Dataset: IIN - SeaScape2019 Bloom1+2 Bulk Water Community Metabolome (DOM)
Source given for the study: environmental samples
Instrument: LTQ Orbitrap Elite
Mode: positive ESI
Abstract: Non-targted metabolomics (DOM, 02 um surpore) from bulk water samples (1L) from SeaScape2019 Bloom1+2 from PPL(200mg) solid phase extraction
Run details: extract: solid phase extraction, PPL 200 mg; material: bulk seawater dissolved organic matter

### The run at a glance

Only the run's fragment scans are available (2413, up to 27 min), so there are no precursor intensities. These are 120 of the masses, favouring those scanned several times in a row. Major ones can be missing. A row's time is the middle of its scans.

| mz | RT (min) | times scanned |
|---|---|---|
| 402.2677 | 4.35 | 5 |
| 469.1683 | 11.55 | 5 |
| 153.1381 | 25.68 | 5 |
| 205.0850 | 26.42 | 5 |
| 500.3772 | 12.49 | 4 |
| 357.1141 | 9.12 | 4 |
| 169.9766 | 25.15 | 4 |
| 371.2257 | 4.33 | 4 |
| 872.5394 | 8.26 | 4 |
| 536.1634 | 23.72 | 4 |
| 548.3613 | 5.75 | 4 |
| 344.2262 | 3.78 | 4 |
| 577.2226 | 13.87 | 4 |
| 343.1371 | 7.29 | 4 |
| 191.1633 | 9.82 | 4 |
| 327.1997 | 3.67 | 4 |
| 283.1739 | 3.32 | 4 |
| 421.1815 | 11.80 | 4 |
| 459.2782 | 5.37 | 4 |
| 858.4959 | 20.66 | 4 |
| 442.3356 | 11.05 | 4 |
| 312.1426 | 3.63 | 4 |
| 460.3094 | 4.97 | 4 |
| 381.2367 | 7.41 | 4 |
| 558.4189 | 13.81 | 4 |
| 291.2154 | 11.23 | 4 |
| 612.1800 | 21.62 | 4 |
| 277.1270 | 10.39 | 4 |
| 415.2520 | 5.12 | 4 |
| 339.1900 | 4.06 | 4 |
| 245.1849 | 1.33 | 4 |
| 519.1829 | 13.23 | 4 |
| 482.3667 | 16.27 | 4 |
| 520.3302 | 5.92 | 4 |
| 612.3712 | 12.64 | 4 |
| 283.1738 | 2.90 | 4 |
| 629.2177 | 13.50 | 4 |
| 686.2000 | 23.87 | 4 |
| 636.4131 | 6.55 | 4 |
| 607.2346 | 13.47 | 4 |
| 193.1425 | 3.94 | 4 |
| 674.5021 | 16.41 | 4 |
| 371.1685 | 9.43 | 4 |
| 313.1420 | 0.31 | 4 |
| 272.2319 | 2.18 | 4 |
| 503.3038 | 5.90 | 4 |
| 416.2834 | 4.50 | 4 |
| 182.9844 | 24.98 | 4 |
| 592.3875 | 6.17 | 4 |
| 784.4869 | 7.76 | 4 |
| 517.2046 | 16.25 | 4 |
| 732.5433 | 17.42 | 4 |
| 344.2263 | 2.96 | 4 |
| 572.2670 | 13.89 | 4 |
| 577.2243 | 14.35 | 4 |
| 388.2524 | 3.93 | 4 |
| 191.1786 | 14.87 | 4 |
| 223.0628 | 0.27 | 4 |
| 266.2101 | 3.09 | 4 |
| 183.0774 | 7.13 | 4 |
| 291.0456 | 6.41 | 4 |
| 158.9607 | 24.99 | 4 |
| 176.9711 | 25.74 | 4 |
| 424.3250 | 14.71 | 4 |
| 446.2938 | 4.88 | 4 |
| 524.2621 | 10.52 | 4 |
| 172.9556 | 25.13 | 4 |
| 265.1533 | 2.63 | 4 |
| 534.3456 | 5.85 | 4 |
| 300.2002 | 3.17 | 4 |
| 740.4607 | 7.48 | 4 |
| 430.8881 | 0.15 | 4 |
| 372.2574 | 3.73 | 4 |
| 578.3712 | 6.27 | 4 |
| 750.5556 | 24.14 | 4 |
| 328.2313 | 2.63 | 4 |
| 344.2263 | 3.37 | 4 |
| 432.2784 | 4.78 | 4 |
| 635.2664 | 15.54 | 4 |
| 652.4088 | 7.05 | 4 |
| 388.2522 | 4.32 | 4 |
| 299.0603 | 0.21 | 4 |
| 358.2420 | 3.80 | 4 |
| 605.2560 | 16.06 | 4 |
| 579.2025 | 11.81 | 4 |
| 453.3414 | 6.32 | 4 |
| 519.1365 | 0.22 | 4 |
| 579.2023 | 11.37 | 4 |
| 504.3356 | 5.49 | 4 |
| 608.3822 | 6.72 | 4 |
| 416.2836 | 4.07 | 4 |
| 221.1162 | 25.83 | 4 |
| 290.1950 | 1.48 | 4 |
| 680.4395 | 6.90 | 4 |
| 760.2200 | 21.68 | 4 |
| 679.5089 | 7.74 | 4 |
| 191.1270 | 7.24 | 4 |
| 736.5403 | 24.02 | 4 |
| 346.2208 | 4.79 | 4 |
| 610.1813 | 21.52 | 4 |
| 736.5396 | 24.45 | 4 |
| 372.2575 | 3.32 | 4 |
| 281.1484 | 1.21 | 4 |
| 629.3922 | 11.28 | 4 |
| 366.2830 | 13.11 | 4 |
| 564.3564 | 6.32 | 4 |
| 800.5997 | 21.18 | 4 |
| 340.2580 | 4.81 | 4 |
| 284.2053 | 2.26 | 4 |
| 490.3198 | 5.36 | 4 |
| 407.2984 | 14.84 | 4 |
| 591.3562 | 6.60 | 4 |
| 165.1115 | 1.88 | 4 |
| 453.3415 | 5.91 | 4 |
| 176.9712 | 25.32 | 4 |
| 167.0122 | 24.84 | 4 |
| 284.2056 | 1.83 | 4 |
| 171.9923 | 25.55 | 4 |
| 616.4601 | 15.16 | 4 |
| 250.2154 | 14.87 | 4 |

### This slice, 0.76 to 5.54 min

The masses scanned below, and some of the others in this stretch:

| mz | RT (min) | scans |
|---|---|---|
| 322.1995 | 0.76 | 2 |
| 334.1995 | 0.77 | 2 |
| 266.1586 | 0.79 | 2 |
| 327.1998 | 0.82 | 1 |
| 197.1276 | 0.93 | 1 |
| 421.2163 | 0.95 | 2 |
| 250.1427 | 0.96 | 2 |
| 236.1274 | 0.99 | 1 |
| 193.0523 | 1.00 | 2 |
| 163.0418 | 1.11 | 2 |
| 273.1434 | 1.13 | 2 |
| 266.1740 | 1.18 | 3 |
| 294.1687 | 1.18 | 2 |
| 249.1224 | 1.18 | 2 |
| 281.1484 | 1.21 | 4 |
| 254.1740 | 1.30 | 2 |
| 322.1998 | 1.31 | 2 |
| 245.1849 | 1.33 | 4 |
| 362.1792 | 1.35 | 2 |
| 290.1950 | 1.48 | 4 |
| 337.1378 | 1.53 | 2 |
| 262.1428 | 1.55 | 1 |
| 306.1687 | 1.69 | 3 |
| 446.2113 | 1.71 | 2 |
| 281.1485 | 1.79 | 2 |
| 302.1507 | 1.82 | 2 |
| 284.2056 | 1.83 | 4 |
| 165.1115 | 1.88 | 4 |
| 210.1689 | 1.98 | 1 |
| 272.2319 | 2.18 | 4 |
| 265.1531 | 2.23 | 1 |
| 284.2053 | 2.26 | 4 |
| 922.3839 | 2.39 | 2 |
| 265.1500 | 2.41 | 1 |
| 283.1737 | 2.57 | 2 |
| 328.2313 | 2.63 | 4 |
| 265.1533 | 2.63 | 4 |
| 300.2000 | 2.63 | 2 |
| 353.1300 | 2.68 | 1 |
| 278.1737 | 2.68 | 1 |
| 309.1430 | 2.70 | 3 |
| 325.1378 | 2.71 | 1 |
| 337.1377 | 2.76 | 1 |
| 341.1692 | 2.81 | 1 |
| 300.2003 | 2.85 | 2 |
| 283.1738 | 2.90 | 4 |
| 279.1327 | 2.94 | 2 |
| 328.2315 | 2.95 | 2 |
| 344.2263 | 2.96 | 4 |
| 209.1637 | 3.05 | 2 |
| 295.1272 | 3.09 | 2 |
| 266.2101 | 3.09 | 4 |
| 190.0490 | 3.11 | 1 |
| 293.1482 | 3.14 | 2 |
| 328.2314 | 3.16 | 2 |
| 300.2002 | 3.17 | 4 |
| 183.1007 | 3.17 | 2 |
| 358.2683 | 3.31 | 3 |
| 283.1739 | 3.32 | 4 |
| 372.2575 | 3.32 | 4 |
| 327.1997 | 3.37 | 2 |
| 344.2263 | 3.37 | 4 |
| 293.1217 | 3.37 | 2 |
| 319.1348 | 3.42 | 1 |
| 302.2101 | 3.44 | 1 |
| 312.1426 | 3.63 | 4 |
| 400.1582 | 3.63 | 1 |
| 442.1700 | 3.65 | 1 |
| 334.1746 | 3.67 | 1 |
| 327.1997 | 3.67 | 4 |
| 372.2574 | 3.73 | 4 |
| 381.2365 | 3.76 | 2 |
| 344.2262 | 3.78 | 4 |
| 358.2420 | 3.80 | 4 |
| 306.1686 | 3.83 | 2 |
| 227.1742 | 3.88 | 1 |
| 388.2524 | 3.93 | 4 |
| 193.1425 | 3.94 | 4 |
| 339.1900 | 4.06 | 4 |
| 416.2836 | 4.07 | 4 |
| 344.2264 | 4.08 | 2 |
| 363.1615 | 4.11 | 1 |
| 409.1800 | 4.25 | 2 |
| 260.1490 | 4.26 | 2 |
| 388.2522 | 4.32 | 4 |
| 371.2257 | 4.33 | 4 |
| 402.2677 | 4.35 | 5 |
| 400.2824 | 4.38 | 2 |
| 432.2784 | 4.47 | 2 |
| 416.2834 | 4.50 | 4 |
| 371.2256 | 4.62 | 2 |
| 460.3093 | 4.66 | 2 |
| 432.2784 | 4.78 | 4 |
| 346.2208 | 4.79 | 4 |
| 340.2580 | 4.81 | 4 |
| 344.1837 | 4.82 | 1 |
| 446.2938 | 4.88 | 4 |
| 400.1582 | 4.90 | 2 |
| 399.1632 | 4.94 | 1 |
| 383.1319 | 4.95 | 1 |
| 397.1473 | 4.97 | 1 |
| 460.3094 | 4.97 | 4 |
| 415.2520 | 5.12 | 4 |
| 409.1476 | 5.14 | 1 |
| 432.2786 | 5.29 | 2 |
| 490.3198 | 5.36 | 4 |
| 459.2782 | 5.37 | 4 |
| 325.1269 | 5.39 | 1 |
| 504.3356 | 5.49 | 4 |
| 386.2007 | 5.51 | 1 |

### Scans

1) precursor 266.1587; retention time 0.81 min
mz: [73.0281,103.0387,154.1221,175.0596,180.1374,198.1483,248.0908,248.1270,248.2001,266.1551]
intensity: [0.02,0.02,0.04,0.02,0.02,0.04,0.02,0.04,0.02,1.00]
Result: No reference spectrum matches. Formula: undetermined. Small ions: 154.1221 C9H16NO+, 103.0387 C4H7O3+, 73.0281 C3H5O2+.

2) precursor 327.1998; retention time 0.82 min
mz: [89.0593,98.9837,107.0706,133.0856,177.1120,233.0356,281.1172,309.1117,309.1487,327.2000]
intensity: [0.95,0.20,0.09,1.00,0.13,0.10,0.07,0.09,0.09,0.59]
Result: Likely heptaethylene glycol, OCCOCCOCCOCCOCCOCCOCCO (C14H30O8, [M+H]+).
Ranked candidates for C14H30O8 [M+H]+: heptaethylene glycol, OCCOCCOCCOCCOCCOCCOCCO: 0.83; something else: 0.17

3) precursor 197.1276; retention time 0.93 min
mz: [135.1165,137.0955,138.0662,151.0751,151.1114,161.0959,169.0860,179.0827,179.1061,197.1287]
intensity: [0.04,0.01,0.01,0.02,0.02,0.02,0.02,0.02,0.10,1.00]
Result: Tentative composition C10H17N2O2+. Another ion of the same compound would help confirm this.

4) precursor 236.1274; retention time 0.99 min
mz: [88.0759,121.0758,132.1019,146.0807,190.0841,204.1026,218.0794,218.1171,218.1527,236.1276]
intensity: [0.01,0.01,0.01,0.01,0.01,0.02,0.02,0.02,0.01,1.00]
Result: Tentative composition C13H18NO3+.

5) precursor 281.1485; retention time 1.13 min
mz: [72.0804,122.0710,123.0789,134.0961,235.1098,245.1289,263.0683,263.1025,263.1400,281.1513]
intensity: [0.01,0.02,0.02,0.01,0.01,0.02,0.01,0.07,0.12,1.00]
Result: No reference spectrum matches. Formula: undetermined. Mass differences fit 2 H2O to 245.1289. Small ions: 134.0961 C9H12N+, 122.0710 C6H8N3+, 72.0804 C4H10N+.

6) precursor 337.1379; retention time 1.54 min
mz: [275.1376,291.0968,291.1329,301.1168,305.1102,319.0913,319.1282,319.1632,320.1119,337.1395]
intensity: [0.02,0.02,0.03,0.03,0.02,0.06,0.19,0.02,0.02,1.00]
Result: Fragment formulas: 319.1282 C16H19N2O5+, 301.1168 C16H17N2O4+, 291.1329 C15H19N2O4+. Tentative composition C16H21N2O6+.

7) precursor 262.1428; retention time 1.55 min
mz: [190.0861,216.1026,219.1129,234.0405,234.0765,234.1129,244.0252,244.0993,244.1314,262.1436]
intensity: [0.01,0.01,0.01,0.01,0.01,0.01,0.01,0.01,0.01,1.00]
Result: Tentative composition C15H20NO3+. Another ion of the same compound would help confirm this.

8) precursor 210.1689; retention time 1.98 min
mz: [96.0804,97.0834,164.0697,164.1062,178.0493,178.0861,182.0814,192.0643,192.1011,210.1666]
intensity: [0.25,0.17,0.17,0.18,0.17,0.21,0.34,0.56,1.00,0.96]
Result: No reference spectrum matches. Formula: undetermined.

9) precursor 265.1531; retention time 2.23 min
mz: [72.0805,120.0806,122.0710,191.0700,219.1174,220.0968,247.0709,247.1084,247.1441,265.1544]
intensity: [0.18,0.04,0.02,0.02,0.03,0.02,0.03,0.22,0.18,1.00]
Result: Likely formula C14H20N2O3 ([M+H]+, ion C14H21N2O3+). Class: Carboxylic acids and derivatives.

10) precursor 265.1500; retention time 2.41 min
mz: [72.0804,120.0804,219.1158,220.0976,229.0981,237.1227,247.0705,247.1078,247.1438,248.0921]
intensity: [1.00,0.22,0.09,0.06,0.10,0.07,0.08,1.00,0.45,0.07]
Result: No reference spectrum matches. Formula: undetermined. Small ions: 72.0804 C4H10N+.

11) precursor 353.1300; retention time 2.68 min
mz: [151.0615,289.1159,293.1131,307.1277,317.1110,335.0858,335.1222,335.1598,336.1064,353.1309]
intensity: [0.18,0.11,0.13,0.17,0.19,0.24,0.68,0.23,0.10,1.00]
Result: Likely calcium adduct ion: CaC11H27N3O5S+.

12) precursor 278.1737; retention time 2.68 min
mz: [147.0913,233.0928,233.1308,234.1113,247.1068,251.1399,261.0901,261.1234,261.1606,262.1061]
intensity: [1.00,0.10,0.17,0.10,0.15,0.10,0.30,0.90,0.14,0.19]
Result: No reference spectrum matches. Formula: undetermined.

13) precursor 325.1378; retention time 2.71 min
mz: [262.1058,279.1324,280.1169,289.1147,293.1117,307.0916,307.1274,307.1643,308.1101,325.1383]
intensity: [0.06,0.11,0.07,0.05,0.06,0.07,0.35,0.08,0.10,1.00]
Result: Likely formula C15H20N2O6 ([M+H]+, ion C15H21N2O6+).

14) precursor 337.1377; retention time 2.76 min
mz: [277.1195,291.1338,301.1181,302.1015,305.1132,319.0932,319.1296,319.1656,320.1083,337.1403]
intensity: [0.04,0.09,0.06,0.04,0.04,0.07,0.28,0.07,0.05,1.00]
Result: Assigned product ions: 305.1132 C15H17N2O5+, 302.1015 C16H16NO5+, 301.1181 C16H17N2O4+, 291.1338 C15H19N2O4+. Tentative composition C16H21N2O6+.

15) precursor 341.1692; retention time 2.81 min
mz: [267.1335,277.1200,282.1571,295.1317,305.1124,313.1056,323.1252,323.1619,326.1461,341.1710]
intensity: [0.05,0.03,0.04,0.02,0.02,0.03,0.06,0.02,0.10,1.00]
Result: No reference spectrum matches. Formula: undetermined.

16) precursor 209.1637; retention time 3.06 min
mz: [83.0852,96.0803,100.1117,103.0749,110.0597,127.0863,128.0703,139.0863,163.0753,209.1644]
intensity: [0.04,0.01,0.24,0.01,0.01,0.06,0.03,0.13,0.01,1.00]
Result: Fragment formulas: 139.0863 C7H11N2O+, 127.0863 C6H11N2O+, 100.1117 C6H14N+. Likely formula C12H20N2O ([M+H]+, ion C12H21N2O+).

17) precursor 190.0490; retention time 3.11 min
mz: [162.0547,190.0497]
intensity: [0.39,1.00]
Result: Tentatively Kynurenic acid, O=C(O)c1cc(=O)c2ccccc2[nH]1 (C10H7NO3, [M+H]+).
Ranked candidates for C10H7NO3 [M+H]+: Kynurenic acid, O=C(O)c1cc(=O)c2ccccc2[nH]1: 0.61; 8-hydroxy-2-quinolinecarboxylic acid, O=C(O)c1ccc2cccc(O)c2n1: 0.05; something else: 0.34

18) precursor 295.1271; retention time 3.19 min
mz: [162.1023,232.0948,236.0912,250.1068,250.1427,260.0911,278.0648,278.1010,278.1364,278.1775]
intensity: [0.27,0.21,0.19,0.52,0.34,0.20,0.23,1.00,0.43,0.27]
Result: Tentative composition C14H19N2O5+.

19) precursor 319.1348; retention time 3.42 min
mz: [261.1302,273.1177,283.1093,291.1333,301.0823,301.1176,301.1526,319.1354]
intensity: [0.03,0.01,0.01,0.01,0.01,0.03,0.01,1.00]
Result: Likely calcium adduct ion: CaC12H27N2O3S+.

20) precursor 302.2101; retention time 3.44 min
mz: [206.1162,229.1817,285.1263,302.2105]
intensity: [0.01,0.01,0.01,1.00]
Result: The ion is C19H28NO2+.

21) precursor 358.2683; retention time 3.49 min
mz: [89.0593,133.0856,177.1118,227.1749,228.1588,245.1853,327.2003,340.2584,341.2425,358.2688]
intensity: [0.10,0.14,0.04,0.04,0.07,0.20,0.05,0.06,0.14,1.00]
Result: Peaks explained: 341.2425 C18H33N2O4+, 245.1853 C12H25N2O3+. Likely formula C18H35N3O4 ([M+H]+, ion C18H36N3O4+).
Ranked candidates for C18H35N3O4 [M+H]+: 6-[6-(6-aminohexanoylamino)hexanoylamino]hexanoic acid, NCCCCCC(=O)NCCCCCC(=O)NCCCCCC(=O)O: 0.48; something else: 0.52

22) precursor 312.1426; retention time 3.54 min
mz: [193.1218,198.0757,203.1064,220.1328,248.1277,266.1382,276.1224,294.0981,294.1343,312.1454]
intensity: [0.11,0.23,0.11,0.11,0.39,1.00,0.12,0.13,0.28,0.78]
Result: Neutral losses: CH2O2 (formic acid (or H2O + CO)) to 266.1382. Tentative: 3-Pyrrolidineacetic acid, 2-carboxy-4-[(1Z,3E,5R)-5-carboxy-1-methyl-1,3-hexadien-1-yl]-, (2S,3S,4S)- (C15H21NO6, [M+H]+), CC(=CC=CC(C)C(=O)O)C1CNC(C(=O)O)C1CC(=O)O, or a close isomer.

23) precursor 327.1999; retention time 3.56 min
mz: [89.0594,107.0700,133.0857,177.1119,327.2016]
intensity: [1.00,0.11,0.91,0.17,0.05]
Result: Assigned ions: 177.1119 C8H17O4+, 133.0857 C6H13O3+, 107.0700 C4H11O3+, 89.0594 C4H9O2+. The ion is C14H31O8+. Class: Organooxygen compounds.

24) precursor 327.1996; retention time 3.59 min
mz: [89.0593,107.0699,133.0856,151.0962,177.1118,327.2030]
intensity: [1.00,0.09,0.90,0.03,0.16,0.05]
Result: The ion is C14H31O8+.

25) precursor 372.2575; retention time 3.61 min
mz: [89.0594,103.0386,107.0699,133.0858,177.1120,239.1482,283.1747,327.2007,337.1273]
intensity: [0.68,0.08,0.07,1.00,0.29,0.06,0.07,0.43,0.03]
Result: Likely formula C16H34O8 ([M+NH4]+, ion C16H38NO8+). Class: Organooxygen compounds.
Ranked candidates for C16H34O8 [M+NH4]+: CCOCCOCCOCCOCCOCCOCCOCCO: 0.20; something else: 0.80

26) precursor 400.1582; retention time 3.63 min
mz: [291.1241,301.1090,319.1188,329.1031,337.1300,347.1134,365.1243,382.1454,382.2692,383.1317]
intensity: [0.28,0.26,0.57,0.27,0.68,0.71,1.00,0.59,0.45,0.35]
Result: Tentative composition C18H26NO9+. A better scan would help confirm this.

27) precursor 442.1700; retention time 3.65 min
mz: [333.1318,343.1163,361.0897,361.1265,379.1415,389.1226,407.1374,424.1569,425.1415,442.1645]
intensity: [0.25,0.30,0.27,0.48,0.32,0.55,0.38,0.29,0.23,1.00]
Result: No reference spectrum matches. Formula: undetermined.

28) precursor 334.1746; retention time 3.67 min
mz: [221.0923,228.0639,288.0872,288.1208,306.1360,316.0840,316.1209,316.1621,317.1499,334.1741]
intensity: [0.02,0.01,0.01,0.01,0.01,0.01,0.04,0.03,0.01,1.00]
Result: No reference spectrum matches. Formula: undetermined. Mass differences fit NH3 to 317.1499.

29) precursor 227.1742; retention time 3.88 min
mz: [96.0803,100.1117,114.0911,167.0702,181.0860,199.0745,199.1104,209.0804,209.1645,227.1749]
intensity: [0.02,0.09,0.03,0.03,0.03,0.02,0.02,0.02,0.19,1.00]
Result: Likely formula C12H22N2O2 ([M+H]+, ion C12H23N2O2+). A better scan would help confirm this.
Ranked candidates for C12H22N2O2 [M+H]+: 1,8-diazacyclotetradeca-7,14-diene-7,14-diol, OC1=NCCCCCC(O)=NCCCCC1: 0.20; 1,8-diazacyclotetradecane-2,7-dione, O=C1CCCCC(=O)NCCCCCCN1: 0.04; something else: 0.76

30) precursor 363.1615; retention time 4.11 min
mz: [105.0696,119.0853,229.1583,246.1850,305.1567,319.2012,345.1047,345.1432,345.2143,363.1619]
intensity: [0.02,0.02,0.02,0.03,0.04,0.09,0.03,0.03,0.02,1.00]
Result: Likely calcium adduct ion: CaC14H31N2O4S+.

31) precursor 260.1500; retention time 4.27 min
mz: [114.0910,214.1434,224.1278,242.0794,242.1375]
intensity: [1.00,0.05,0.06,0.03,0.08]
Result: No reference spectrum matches. Formula: undetermined. Small ions: 114.0910 C6H12NO+.

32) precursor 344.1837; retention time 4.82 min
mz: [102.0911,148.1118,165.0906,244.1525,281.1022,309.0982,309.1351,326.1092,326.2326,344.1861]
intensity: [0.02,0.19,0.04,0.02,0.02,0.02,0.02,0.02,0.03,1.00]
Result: Fragment formulas: 165.0906 C10H13O2+, 148.1118 C10H14N+, 102.0911 C5H12NO+. Tentative composition C20H26NO4+.

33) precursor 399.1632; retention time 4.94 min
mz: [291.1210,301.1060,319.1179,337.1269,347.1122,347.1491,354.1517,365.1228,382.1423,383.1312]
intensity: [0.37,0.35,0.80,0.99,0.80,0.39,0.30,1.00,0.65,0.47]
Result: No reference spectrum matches. Formula: undetermined.

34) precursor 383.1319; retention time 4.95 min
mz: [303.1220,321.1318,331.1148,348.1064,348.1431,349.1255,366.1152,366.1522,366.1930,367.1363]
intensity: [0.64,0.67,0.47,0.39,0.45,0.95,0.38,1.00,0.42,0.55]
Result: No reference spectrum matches. Formula: undetermined.

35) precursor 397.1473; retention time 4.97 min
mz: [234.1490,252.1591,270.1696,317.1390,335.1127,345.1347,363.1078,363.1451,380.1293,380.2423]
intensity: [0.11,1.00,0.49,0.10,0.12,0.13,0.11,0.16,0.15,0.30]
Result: Tentative composition C19H25O9+. The call may need more than this one scan. Some main peaks are unassigned, so the spectrum may be mixed.

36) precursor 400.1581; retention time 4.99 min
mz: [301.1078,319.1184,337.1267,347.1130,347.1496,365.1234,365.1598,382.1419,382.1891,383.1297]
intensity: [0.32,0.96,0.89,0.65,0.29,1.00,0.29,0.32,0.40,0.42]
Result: Likely formula C18H22O9 ([M+NH4]+, ion C18H26NO9+).

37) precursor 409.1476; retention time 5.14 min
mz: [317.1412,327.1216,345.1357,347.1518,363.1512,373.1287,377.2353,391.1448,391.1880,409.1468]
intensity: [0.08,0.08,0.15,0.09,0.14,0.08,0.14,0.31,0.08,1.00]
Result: The ion is C20H25O9+.

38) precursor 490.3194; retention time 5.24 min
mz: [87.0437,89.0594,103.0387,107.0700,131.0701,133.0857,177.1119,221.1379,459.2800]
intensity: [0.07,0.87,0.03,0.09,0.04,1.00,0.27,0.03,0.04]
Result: Likely formula C21H44O11 ([M+NH4]+, ion C21H48NO11+). A better scan would help confirm this.
Ranked candidates for C21H44O11 [M+NH4]+: COCCOCCOCCOCCOCCOCCOCCOCCOCCOCCO: 0.38; something else: 0.62

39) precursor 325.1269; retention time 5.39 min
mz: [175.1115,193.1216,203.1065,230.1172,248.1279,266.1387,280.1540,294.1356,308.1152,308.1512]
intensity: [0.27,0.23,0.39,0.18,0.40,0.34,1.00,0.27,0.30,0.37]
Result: Reads as metal adduct ion.

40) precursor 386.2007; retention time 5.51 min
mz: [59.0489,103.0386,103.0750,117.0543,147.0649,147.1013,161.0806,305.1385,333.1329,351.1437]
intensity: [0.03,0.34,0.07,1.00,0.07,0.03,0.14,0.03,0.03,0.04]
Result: [M+NH4]+ of C15H28O10; a weak lead is COC(=O)COCCOCCOCCOCCOCCOCC(=O)O or something close to it.
Ranked candidates for C15H28O10 [M+NH4]+: COC(=O)COCCOCCOCCOCCOCCOCC(=O)O: 0.25; something else: 0.75

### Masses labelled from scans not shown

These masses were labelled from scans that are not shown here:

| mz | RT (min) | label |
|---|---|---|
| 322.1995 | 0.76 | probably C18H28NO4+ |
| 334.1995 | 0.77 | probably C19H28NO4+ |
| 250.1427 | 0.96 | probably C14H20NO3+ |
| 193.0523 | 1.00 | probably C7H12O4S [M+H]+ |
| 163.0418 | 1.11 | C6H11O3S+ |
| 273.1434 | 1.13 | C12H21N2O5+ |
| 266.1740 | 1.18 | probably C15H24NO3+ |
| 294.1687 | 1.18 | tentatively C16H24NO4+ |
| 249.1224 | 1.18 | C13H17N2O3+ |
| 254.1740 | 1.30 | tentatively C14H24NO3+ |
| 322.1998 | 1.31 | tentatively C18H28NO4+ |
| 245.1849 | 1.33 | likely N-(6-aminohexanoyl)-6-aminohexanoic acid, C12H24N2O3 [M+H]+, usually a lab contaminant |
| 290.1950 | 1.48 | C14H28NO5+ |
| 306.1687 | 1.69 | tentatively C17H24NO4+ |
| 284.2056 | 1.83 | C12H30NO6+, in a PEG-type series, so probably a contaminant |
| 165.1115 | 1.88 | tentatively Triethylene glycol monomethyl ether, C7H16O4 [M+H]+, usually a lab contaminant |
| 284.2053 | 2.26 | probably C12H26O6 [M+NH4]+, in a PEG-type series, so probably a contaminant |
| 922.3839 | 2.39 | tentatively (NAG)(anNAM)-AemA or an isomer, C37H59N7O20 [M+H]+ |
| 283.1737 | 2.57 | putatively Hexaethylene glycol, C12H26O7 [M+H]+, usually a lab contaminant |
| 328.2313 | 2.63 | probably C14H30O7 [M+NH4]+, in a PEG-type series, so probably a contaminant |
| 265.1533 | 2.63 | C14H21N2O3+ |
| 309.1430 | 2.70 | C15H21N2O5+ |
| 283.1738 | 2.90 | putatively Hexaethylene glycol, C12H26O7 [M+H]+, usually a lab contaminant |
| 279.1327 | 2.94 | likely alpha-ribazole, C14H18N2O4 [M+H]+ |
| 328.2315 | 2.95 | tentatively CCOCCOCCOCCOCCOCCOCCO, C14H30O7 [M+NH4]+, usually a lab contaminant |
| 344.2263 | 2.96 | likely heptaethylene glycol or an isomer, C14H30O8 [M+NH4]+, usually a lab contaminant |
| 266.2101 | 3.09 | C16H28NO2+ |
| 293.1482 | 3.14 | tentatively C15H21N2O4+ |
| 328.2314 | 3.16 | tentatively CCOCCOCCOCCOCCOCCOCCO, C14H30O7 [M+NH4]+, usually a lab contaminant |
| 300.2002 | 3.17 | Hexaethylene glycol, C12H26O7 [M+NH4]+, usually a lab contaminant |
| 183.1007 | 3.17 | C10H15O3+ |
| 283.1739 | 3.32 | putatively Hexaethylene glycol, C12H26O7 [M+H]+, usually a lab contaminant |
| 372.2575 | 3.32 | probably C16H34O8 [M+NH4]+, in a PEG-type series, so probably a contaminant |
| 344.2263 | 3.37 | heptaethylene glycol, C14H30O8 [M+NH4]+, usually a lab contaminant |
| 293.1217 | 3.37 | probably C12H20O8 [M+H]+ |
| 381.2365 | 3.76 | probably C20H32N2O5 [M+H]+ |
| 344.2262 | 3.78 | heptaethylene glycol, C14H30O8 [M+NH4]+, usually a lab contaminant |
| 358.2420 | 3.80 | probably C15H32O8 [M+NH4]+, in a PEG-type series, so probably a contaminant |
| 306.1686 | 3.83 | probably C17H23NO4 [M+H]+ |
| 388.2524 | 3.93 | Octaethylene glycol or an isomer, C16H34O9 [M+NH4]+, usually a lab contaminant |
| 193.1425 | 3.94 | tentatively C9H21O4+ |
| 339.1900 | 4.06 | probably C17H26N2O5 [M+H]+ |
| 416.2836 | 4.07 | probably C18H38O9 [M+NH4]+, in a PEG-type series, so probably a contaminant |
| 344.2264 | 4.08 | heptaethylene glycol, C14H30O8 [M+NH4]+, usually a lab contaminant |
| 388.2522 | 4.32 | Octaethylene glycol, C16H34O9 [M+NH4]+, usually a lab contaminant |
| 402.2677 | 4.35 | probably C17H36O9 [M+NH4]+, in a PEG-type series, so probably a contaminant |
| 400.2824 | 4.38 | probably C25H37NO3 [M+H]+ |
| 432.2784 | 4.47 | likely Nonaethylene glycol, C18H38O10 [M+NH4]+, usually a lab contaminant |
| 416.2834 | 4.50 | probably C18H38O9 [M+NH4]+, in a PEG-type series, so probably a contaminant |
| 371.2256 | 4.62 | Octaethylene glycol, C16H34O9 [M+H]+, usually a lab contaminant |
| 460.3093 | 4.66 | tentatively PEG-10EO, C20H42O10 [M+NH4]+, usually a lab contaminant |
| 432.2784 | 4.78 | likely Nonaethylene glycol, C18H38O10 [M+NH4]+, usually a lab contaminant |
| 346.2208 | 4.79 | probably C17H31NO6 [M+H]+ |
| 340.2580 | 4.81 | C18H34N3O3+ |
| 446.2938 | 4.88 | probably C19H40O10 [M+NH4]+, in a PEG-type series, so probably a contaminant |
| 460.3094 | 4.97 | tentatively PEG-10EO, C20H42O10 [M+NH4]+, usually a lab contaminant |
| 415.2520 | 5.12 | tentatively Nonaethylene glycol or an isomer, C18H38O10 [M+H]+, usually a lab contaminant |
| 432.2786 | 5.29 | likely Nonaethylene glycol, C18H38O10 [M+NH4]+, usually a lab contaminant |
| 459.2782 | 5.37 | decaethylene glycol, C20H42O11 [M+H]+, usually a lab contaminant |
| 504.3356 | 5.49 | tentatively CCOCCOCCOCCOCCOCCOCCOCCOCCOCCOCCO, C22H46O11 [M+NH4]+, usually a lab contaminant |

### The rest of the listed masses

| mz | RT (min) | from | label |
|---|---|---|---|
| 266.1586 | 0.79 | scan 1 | unknown |
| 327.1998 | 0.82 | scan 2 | likely heptaethylene glycol, C14H30O8 [M+H]+, usually a lab contaminant |
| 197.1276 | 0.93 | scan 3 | tentatively C10H17N2O2+ |
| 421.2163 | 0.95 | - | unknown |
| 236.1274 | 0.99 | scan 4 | tentatively C13H18NO3+ |
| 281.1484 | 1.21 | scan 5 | unknown |
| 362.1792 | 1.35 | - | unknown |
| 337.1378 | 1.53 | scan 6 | tentatively C16H21N2O6+ |
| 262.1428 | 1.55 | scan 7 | tentatively C15H20NO3+ |
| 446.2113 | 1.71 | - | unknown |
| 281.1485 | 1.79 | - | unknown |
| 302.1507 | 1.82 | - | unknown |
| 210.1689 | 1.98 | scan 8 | unknown |
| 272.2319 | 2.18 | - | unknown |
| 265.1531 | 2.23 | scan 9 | probably C14H20N2O3 [M+H]+ |
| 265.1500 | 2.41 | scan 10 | unknown |
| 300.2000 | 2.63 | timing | probably [M+NH4]+ of the molecule that gives 283.1737 (putatively Hexaethylene glycol), usually a lab contaminant |
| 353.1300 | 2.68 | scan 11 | probably a calcium adduct ion |
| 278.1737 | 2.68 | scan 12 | unknown |
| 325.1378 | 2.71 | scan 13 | probably C15H20N2O6 [M+H]+ |
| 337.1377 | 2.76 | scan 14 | tentatively C16H21N2O6+ |
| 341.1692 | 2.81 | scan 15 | unknown |
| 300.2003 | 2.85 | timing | probably [M+NH4]+ of the molecule that gives 283.1738 (putatively Hexaethylene glycol), usually a lab contaminant |
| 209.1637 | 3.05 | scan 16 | probably C12H20N2O [M+H]+ |
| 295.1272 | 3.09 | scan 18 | tentatively C14H19N2O5+ |
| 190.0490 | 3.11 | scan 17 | tentatively Kynurenic acid, C10H7NO3 [M+H]+ |
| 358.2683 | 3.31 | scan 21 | probably C18H35N3O4 [M+H]+ |
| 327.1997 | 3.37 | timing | probably [M+H]+ of the molecule that gives 344.2263 (heptaethylene glycol), usually a lab contaminant |
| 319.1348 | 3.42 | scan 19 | probably a calcium adduct ion |
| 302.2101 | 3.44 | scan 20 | C19H28NO2+ |
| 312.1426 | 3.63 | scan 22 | tentatively 3-Pyrrolidineacetic acid, 2-carboxy-4-[(1Z,3E,5R)-5-carboxy-1-methyl-1,3-hexadien-1-yl]-, (2S,3S,4S)- or an isomer, C15H21NO6 [M+H]+ |
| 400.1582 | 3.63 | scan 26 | tentatively C18H26NO9+ |
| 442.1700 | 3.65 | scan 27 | unknown |
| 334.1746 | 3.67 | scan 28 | unknown |
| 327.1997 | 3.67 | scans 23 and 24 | C14H31O8+, in a PEG-type series, so probably a contaminant |
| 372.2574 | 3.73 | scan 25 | probably C16H34O8 [M+NH4]+, in a PEG-type series, so probably a contaminant |
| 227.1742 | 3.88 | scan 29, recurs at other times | probably C12H22N2O2 [M+H]+ (perhaps background, or a peak's tail) |
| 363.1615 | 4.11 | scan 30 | probably a calcium adduct ion |
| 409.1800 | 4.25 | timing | probably [M+K]+ of the molecule that gives 388.2522 (Octaethylene glycol), usually a lab contaminant |
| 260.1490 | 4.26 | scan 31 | unknown |
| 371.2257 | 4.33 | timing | probably [M+H]+ of the molecule that gives 388.2522 (Octaethylene glycol), usually a lab contaminant |
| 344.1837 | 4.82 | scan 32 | tentatively C20H26NO4+ |
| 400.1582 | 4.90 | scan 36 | probably C18H22O9 [M+NH4]+ |
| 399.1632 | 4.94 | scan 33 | unknown |
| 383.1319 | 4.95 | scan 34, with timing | probably [M+H]+ of the molecule that gives 400.1582 (C18H22O9) |
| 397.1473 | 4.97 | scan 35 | tentatively C19H25O9+ (the spectrum may be mixed) |
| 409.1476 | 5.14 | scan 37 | probably C20H25O9+ |
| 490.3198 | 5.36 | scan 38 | probably C21H44O11 [M+NH4]+, in a PEG-type series, so probably a contaminant |
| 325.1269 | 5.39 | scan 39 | probably a metal adduct ion |
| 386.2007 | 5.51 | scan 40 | tentatively COC(=O)COCCOCCOCCOCCOCCOCC(=O)O or an isomer, C15H28O10 [M+NH4]+, usually a lab contaminant |

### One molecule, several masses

- At 2.57 min, 2 masses probably come from one molecule, putatively Hexaethylene glycol (C12H26O7), usually a lab contaminant: 283.1737 [M+H]+ and 300.2000 [M+NH4]+.
- At 2.90 min, 2 masses probably come from one molecule, putatively Hexaethylene glycol (C12H26O7), usually a lab contaminant: 283.1738 [M+H]+ and 300.2003 [M+NH4]+.
- At 3.37 min, 2 masses probably come from one molecule, heptaethylene glycol (C14H30O8), usually a lab contaminant: 344.2263 [M+NH4]+ and 327.1997 [M+H]+.
- At 4.32 min, 3 masses probably come from one molecule, Octaethylene glycol (C16H34O9), usually a lab contaminant: 388.2522 [M+NH4]+, 371.2257 [M+H]+ and 409.1800 [M+K]+.
- At 4.90 min, 2 masses probably come from one molecule, C18H22O9: 400.1582 [M+NH4]+ and 383.1319 [M+H]+.